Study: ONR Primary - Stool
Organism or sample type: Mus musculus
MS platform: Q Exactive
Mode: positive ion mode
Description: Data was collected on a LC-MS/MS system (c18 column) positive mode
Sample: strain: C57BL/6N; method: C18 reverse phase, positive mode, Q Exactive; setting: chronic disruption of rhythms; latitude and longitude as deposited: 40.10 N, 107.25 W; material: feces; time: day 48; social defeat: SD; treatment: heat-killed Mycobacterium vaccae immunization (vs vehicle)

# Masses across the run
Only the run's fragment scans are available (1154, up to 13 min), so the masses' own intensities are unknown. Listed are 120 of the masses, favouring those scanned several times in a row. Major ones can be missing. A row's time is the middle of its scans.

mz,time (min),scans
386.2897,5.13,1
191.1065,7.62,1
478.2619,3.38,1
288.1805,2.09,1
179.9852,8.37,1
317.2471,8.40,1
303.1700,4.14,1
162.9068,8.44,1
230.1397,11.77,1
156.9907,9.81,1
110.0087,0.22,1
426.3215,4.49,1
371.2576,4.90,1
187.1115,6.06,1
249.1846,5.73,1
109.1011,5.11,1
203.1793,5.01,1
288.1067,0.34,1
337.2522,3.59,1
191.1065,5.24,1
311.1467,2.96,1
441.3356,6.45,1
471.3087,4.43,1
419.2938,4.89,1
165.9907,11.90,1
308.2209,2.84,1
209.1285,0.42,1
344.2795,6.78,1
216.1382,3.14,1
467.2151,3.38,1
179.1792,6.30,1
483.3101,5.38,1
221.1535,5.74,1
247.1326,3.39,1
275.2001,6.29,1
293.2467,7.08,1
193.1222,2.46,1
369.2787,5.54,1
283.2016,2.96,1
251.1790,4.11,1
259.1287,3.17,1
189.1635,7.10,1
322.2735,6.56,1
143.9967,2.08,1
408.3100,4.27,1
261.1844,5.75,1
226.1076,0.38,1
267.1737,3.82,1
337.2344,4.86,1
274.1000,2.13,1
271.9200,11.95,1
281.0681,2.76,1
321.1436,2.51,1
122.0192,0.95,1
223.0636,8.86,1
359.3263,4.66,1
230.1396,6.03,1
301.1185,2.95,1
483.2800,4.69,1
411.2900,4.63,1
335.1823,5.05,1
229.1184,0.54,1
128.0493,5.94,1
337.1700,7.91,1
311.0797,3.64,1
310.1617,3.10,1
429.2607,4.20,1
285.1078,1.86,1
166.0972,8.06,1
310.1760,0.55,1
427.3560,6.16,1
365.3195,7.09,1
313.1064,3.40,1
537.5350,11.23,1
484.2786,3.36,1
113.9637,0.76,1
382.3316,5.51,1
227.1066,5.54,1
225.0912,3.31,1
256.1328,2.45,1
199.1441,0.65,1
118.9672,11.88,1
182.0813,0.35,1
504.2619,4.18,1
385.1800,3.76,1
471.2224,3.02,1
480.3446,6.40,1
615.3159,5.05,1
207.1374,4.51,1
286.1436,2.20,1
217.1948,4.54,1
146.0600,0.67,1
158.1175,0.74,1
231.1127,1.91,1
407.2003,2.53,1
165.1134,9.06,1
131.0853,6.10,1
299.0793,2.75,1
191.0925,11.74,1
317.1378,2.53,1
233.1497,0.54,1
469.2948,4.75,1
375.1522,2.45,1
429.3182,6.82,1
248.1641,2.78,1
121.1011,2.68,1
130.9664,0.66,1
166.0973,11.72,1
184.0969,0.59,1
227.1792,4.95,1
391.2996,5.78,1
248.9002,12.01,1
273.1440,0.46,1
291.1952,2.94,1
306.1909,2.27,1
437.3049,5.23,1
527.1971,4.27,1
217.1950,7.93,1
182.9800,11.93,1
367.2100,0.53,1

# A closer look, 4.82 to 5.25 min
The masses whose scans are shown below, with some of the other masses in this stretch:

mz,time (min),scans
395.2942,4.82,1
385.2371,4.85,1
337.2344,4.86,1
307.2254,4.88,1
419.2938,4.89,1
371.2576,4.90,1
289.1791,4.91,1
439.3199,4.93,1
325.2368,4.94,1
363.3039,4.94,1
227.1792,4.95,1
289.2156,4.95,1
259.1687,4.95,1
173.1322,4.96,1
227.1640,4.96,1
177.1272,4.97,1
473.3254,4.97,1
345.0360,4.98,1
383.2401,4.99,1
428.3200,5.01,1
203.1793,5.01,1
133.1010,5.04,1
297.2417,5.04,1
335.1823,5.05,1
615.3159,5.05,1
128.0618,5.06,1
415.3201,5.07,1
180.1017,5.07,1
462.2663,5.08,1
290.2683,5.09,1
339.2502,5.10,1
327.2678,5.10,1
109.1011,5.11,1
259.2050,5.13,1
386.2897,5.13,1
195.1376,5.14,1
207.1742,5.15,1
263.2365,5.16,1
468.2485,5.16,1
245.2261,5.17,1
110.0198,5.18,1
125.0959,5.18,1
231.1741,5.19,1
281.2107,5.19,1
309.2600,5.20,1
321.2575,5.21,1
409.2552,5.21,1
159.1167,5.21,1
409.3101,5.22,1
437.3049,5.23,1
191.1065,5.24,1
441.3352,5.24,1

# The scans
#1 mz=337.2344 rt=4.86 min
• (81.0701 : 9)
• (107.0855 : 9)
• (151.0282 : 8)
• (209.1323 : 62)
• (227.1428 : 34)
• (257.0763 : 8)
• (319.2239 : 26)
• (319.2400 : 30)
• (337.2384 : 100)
Mass differences fit H2O to 319.2239. By mass alone: 107.0855 C8H11+, 81.0701 C6H9+.

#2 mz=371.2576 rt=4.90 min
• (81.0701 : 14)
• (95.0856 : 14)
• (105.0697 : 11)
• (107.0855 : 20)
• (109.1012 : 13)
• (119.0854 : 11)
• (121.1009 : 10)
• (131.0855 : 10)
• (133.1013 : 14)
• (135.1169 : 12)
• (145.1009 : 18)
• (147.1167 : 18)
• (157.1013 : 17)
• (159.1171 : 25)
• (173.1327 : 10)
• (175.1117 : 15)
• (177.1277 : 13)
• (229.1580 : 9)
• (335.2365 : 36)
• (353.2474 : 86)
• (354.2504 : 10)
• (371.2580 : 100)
Ion formula C24H35O3+; adduct and structure open. Class: Steroids and steroid derivatives.
Peaks: 81.0701: C6H9+; 95.0856: C7H11+; 105.0697: C8H9+; 107.0855: C8H11+; 109.1012: C8H13+; 119.0854: C9H11+; 121.1009: C9H13+; 131.0855: C10H11+; 133.1013: C10H13+; 135.1169: C10H15+; 145.1009: C11H13+; 147.1167: C11H15+; 157.1013: C12H13+; 159.1171: C12H15+; 173.1327: C13H17+; 175.1117: C12H15O+; 177.1277: C12H17O+; 229.1580: C16H21O+; 335.2365: C24H31O+; 353.2474: C24H33O2+; 371.2580: C24H35O3+ precursor

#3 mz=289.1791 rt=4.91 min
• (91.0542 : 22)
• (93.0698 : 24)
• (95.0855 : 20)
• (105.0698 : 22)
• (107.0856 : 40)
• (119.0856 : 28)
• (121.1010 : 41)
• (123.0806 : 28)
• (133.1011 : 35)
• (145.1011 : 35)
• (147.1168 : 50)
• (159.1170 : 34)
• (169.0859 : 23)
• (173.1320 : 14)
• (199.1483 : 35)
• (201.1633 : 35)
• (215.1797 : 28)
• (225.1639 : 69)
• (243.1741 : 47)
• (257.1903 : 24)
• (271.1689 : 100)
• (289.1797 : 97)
Ion formula C18H25O3+; adduct and structure open.
Peaks: 91.0542: C7H7+; 93.0698: C7H9+; 95.0855: C7H11+; 105.0698: C8H9+; 107.0856: C8H11+; 119.0856: C9H11+; 121.1010: C9H13+; 123.0806: C8H11O+; 133.1011: C10H13+; 145.1011: C11H13+; 147.1168: C11H15+; 159.1170: C12H15+; 169.0859: C9H13O3+; 173.1320: C13H17+; 199.1483: C15H19+; 201.1633: C15H21+; 215.1797: C16H23+; 225.1639: C17H21+; 243.1741: C17H23O+; 271.1689: C18H23O2+; 289.1797: C18H25O3+ precursor
Ranked candidates for C18H24O3 [M+H]+: CC12CCC3C(CC(=O)C4=CCCCC43C)C1COC2=O: 0.06; CC1C=C2C3C(CCC2(C)C)OC(=O)C32CCC(=O)C12C: 0.04; none of these: 0.90

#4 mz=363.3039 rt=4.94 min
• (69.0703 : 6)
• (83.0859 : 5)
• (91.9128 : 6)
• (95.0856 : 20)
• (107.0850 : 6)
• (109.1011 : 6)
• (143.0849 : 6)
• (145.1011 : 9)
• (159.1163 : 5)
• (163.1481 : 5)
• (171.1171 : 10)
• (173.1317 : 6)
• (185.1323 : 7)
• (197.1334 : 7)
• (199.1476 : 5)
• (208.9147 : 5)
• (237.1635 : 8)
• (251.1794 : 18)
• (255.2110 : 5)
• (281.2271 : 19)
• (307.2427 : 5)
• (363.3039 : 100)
Ion formula probably C27H39+.
Peaks: 69.0703: C5H9+; 83.0859: C6H11+; 95.0856: C7H11+; 107.0850: C8H11+; 109.1011: C8H13+; 143.0849: C11H11+; 145.1011: C11H13+; 159.1163: C12H15+; 163.1481: C12H19+; 171.1171: C13H15+; 173.1317: C13H17+; 185.1323: C14H17+; 197.1334: C15H17+; 199.1476: C15H19+; 237.1635: C18H21+; 251.1794: C19H23+; 255.2110: C19H27+; 281.2271: C21H29+; 307.2427: C23H31+; 363.3039: C27H39+ precursor

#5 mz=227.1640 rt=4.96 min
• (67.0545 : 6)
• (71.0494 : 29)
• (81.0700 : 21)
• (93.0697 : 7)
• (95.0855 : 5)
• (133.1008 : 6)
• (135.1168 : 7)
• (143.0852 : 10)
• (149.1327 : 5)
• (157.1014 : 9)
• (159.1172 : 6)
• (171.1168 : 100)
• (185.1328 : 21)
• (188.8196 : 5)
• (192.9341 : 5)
Ion formula C13H23O3+; adduct and structure open.

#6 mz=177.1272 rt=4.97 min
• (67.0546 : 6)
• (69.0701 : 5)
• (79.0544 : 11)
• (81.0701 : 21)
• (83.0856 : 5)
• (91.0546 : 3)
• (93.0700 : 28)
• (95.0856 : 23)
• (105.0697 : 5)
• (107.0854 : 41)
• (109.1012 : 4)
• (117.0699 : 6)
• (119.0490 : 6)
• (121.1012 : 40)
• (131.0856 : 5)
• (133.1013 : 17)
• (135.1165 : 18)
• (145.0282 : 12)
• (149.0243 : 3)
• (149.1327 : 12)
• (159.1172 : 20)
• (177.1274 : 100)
Ion formula C12H17O+; adduct and structure open.
Peaks: 67.0546: C5H7+; 69.0701: C5H9+; 79.0544: C6H7+; 81.0701: C6H9+; 83.0856: C6H11+; 91.0546: C7H7+; 93.0700: C7H9+; 95.0856: C7H11+; 105.0697: C8H9+; 107.0854: C8H11+; 109.1012: C8H13+; 117.0699: C9H9+; 119.0490: C8H7O+; 121.1012: C9H13+; 131.0856: C10H11+; 133.1013: C10H13+; 135.1165: C10H15+; 149.1327: C11H17+; 159.1172: C12H15+; 177.1274: C12H17O+ precursor

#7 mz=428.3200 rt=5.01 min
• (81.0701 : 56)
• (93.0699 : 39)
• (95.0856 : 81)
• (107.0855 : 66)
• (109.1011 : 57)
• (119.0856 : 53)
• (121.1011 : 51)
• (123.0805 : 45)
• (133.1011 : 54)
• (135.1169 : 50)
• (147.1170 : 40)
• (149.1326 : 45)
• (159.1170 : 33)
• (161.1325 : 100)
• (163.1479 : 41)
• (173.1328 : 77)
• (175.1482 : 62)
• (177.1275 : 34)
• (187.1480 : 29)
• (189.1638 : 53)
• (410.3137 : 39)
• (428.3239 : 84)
Formula candidates: C24H46NO3S+, score 0.59. Top candidate: [M+H]+ of C24H45NO3S. If C24H46NO3S+: assigned ions: 189.1638 C14H21+, 187.1480 C14H19+, 177.1275 C12H17O+, 175.1482 C13H19+, 173.1328 C13H17+, 163.1479 C12H19+, 161.1325 C12H17+, 159.1170 C12H15+, 149.1326 C11H17+, 147.1170 C11H15+, 135.1169 C10H15+, 133.1011 C10H13+, 123.0805 C8H11O+, 121.1011 C9H13+, 119.0856 C9H11+, 109.1011 C8H13+, 107.0855 C8H11+, 95.0856 C7H11+, 93.0699 C7H9+, 81.0701 C6H9+.

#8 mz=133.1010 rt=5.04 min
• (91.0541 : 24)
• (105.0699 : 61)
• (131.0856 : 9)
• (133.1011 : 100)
Ion formula C10H13+; adduct and structure open.
Peaks: 91.0541: C7H7+; 105.0699: C8H9+; 133.1011: C10H13+ precursor

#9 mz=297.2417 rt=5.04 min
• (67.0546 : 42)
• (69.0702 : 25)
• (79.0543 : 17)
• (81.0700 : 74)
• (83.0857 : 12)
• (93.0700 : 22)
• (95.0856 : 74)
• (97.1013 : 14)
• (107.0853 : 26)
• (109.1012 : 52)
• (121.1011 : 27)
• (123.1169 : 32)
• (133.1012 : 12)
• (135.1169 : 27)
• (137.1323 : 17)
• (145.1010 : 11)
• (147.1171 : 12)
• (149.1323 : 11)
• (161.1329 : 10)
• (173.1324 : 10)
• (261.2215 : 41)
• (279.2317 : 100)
Tentatively the lipid FA 18:1;O2 (C18H34O4, [M+H-H2O]+).
Peaks: 67.0546: C5H7+; 69.0702: C5H9+; 79.0543: C6H7+; 81.0700: C6H9+; 83.0857: C6H11+; 93.0700: C7H9+; 95.0856: C7H11+; 97.1013: C7H13+; 107.0853: C8H11+; 109.1012: C8H13+; 121.1011: C9H13+; 123.1169: C9H15+; 133.1012: C10H13+; 135.1169: C10H15+; 137.1323: C10H17+; 145.1010: C11H13+; 147.1171: C11H15+; 149.1323: C11H17+; 161.1329: C12H17+; 261.2215: C18H29O+; 279.2317: C18H31O2+

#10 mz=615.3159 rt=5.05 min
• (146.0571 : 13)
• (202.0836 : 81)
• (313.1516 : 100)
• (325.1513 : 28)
Likely Urobilinogen, CCC1=C(C)C(Cc2[nH]c(Cc3[nH]c(CC4NC(=O)C(C)=C4CC)c(C)c3CCC(=O)O)c(CCC(=O)O)c2C)NC1=O (C33H44N4O6, [M+Na]+). Class: Tetrapyrroles and derivatives.
Peaks: 146.0571: C7H9NNaO+; 202.0836: C10H13NNaO2+
Ranked candidates for C33H44N4O6 [M+Na]+: Urobilinogen, CCC1=C(C)C(Cc2[nH]c(Cc3[nH]c(CC4NC(=O)C(C)=C4CC)c(C)c3CCC(=O)O)c(CCC(=O)O)c2C)NC1=O: 0.74; CCC1=C(C)C(Cc2[nH]c(Cc3[nH]c(CC4NC(=O)C(CC)=C4C)c(C)c3CCC(=O)O)c(CCC(=O)O)c2C)NC1=O: 0.08; none of these: 0.18

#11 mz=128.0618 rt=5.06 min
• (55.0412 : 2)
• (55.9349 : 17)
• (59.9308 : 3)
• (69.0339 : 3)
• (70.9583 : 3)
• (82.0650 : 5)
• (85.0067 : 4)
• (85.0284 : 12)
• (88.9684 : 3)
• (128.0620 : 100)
Reads as inorganic or metal-containing ion. A better scan would help confirm this.

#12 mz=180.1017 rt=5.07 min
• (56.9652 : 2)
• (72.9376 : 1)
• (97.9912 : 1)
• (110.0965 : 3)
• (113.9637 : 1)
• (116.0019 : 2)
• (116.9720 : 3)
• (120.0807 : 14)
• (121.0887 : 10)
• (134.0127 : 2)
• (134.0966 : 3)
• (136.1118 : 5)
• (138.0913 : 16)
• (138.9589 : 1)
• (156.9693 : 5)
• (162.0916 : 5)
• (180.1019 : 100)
Ion formula C10H14NO2+; adduct and structure open.
Peaks: 110.0965: C7H12N+; 120.0807: C8H10N+; 121.0887: C8H11N+•; 134.0966: C9H12N+; 136.1118: C9H14N+; 138.0913: C8H12NO+; 162.0916: C10H12NO+; 180.1019: C10H14NO2+ precursor

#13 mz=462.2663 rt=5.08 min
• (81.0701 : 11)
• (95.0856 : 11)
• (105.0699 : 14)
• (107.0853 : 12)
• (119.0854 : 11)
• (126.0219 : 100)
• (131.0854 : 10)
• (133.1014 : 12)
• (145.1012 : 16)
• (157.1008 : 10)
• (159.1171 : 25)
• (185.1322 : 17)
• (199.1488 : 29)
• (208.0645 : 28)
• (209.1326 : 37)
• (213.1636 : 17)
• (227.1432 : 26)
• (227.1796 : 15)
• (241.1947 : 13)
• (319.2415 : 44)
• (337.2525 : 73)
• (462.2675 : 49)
Ion formula probably C26H40NO4S+.
Peaks: 81.0701: C6H9+; 95.0856: C7H11+; 105.0699: C8H9+; 107.0853: C8H11+; 119.0854: C9H11+; 126.0219: C2H8NO3S+; 131.0854: C10H11+; 133.1014: C10H13+; 145.1012: C11H13+; 157.1008: C12H13+; 159.1171: C12H15+; 185.1322: C14H17+; 199.1488: C15H19+; 208.0645: C7H14NO4S+; 209.1326: C16H17+; 213.1636: C16H21+; 227.1432: C16H19O+; 227.1796: C17H23+; 241.1947: C18H25+; 319.2415: C24H31+; 337.2525: C24H33O+; 462.2675: C26H40NO4S+ precursor

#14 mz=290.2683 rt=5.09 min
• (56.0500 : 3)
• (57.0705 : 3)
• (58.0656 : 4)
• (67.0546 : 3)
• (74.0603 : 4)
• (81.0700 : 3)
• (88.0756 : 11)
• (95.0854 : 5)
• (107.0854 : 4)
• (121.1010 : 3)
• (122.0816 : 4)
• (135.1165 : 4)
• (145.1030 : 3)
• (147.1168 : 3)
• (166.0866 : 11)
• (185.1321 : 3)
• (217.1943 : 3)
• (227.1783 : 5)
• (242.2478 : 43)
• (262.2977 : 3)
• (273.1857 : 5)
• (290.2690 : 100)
Ion formula probably C16H36NO3+.
Peaks: 56.0500: C3H6N+; 57.0705: C4H9+; 58.0656: C3H8N+; 67.0546: C5H7+; 74.0603: C3H8NO+; 81.0700: C6H9+; 88.0756: C4H10NO+; 95.0854: C7H11+; 107.0854: C8H11+; 121.1010: C9H13+; 122.0816: C4H12NO3+; 135.1165: C10H15+; 147.1168: C11H15+; 242.2478: C15H32NO+; 290.2690: C16H36NO3+ precursor
Ranked candidates for C16H32O3 [M+NH4]+: 16-hydroxypalmitic acid, O=C(O)CCCCCCCCCCCCCCCO: 0.26; none of these: 0.74

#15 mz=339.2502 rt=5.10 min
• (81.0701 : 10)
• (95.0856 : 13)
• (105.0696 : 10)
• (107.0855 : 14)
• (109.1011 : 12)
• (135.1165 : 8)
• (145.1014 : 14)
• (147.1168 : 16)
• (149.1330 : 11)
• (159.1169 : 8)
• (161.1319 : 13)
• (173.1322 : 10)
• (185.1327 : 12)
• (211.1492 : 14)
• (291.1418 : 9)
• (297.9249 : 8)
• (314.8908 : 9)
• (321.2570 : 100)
Ion formula probably C18H36NaO4+. The call may need more than this one scan.

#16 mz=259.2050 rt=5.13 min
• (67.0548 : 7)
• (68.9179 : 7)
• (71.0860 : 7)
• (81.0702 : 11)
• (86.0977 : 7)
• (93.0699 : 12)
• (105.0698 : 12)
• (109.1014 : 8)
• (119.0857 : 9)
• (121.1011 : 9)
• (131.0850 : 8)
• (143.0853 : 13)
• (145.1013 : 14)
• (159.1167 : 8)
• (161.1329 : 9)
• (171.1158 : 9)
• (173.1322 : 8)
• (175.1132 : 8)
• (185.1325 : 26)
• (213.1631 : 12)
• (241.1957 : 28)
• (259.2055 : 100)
Mass differences fit H2O to 241.1957, C2H6O to 213.1631. By mass alone: 173.1322 C13H17+, 161.1329 C12H17+, 159.1167 C12H15+, 145.1013 C11H13+, 143.0853 C11H11+, 131.0850 C10H11+, 121.1011 C9H13+, 119.0857 C9H11+, 109.1014 C8H13+, 105.0698 C8H9+, 93.0699 C7H9+, 81.0702 C6H9+, 71.0860 C5H11+, 67.0548 C5H7+.

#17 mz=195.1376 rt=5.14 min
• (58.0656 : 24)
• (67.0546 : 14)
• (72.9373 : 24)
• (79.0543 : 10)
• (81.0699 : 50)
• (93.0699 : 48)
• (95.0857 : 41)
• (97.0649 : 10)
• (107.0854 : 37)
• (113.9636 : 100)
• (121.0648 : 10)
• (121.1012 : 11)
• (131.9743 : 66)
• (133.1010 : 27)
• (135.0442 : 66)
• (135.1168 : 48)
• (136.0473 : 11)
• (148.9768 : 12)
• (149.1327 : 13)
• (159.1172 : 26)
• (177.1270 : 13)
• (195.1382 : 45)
Ion formula C12H19O2+; adduct and structure open.
Peaks: 67.0546: C5H7+; 79.0543: C6H7+; 81.0699: C6H9+; 93.0699: C7H9+; 95.0857: C7H11+; 97.0649: C6H9O+; 107.0854: C8H11+; 121.0648: C8H9O+; 121.1012: C9H13+; 133.1010: C10H13+; 135.1168: C10H15+; 149.1327: C11H17+; 159.1172: C12H15+; 177.1270: C12H17O+; 195.1382: C12H19O2+ precursor

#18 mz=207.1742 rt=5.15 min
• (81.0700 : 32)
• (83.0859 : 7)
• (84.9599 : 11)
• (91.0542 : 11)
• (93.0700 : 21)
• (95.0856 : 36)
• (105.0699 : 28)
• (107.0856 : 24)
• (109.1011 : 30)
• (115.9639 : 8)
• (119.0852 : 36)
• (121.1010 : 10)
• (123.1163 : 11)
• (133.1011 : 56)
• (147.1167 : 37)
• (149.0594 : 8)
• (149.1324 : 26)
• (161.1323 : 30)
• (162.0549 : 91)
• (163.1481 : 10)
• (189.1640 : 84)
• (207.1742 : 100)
Ion formula C14H23O+; adduct and structure open.
Peaks: 81.0700: C6H9+; 83.0859: C6H11+; 91.0542: C7H7+; 93.0700: C7H9+; 95.0856: C7H11+; 105.0699: C8H9+; 107.0856: C8H11+; 109.1011: C8H13+; 119.0852: C9H11+; 121.1010: C9H13+; 123.1163: C9H15+; 133.1011: C10H13+; 147.1167: C11H15+; 149.1324: C11H17+; 161.1323: C12H17+; 163.1481: C12H19+; 189.1640: C14H21+; 207.1742: C14H23O+ precursor

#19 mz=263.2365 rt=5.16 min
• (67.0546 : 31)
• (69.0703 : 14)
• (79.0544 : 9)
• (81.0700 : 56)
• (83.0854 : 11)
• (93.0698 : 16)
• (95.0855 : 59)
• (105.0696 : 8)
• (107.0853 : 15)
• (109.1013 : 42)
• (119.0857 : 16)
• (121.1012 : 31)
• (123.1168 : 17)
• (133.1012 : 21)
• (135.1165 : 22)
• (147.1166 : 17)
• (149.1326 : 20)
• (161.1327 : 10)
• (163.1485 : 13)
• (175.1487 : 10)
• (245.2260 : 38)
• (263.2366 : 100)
Ion formula C18H31O+; adduct and structure open. Class: Fatty Acyls.
Peaks: 67.0546: C5H7+; 69.0703: C5H9+; 79.0544: C6H7+; 81.0700: C6H9+; 83.0854: C6H11+; 93.0698: C7H9+; 95.0855: C7H11+; 105.0696: C8H9+; 107.0853: C8H11+; 109.1013: C8H13+; 119.0857: C9H11+; 121.1012: C9H13+; 123.1168: C9H15+; 133.1012: C10H13+; 135.1165: C10H15+; 147.1166: C11H15+; 149.1326: C11H17+; 161.1327: C12H17+; 163.1485: C12H19+; 175.1487: C13H19+; 245.2260: C18H29+; 263.2366: C18H31O+ precursor

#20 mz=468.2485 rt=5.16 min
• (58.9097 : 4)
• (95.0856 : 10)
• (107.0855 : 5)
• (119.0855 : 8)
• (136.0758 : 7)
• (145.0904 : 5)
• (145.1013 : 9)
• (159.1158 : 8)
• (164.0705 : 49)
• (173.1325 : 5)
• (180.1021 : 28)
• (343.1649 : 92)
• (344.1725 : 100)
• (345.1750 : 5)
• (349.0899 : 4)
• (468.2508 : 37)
Formula candidates: C26H34N3O5+, score 0.78. Top candidate: [M+H]+ of C26H33N3O5. If C26H34N3O5+: peaks explained: 343.1649 C19H23N2O4+, 180.1021 C10H14NO2+, 173.1325 C13H17+, 164.0705 C9H10NO2+, 145.1013 C11H13+, 136.0758 C8H10NO+, 119.0855 C9H11+, 107.0855 C8H11+, 95.0856 C7H11+.

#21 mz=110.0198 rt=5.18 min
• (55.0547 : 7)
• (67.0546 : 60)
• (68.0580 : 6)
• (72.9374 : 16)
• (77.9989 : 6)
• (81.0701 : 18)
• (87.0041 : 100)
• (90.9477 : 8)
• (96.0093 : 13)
Unknown.

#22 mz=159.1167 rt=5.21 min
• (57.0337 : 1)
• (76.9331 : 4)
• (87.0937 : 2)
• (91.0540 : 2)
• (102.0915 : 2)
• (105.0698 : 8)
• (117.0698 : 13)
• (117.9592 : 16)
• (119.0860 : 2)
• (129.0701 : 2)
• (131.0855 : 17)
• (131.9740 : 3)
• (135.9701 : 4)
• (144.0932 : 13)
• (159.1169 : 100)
Ion formula C12H15+; adduct and structure open.
Peaks: 91.0540: C7H7+; 105.0698: C8H9+; 117.0698: C9H9+; 119.0860: C9H11+; 129.0701: C10H9+; 131.0855: C10H11+; 144.0932: C11H12+•; 159.1169: C12H15+ precursor

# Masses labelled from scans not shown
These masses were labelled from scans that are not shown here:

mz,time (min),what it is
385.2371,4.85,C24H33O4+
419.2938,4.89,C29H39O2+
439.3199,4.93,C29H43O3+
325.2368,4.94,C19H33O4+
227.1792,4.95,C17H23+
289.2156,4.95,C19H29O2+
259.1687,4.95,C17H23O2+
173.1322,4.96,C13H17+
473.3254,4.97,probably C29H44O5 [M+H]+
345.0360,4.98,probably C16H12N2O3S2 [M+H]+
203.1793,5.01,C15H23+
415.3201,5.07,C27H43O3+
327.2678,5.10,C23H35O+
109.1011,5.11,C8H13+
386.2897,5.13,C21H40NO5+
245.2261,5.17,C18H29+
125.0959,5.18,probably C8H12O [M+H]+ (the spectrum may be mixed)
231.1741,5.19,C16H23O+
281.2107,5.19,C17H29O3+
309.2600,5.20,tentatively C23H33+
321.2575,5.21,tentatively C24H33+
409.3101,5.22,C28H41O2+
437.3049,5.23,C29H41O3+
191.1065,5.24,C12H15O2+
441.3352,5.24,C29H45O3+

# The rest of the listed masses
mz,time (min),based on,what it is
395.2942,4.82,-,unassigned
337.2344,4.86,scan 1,unassigned
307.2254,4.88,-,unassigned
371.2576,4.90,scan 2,C24H35O3+
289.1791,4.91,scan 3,C18H25O3+
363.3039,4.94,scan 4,tentatively C27H39+
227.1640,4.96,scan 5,probably C13H23O3+
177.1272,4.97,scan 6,C12H17O+
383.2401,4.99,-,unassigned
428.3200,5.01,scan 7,unassigned
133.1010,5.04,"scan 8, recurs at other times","C10H13+ (perhaps background, or a peak's tail)"
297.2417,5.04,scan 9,"tentatively FA 18:1;O2, C18H34O4 [M+H-H2O]+"
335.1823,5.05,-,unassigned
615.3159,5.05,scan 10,"likely Urobilinogen, C33H44N4O6 [M+Na]+"
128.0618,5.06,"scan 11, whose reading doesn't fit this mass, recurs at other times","unassigned (perhaps background, or a peak's tail)"
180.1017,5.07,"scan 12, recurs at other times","C10H14NO2+ (perhaps background, or a peak's tail)"
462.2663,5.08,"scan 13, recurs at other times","tentatively C26H40NO4S+ (perhaps background, or a peak's tail)"
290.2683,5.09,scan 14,tentatively C16H36NO3+
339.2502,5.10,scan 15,tentatively C18H36NaO4+
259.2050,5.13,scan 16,unassigned
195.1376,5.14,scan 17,C12H19O2+
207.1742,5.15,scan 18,C14H23O+
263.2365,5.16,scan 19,C18H31O+
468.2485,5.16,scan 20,unassigned
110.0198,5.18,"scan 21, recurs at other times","unassigned (perhaps background, or a peak's tail)"
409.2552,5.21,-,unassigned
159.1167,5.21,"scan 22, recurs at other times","C12H15+ (perhaps background, or a peak's tail)"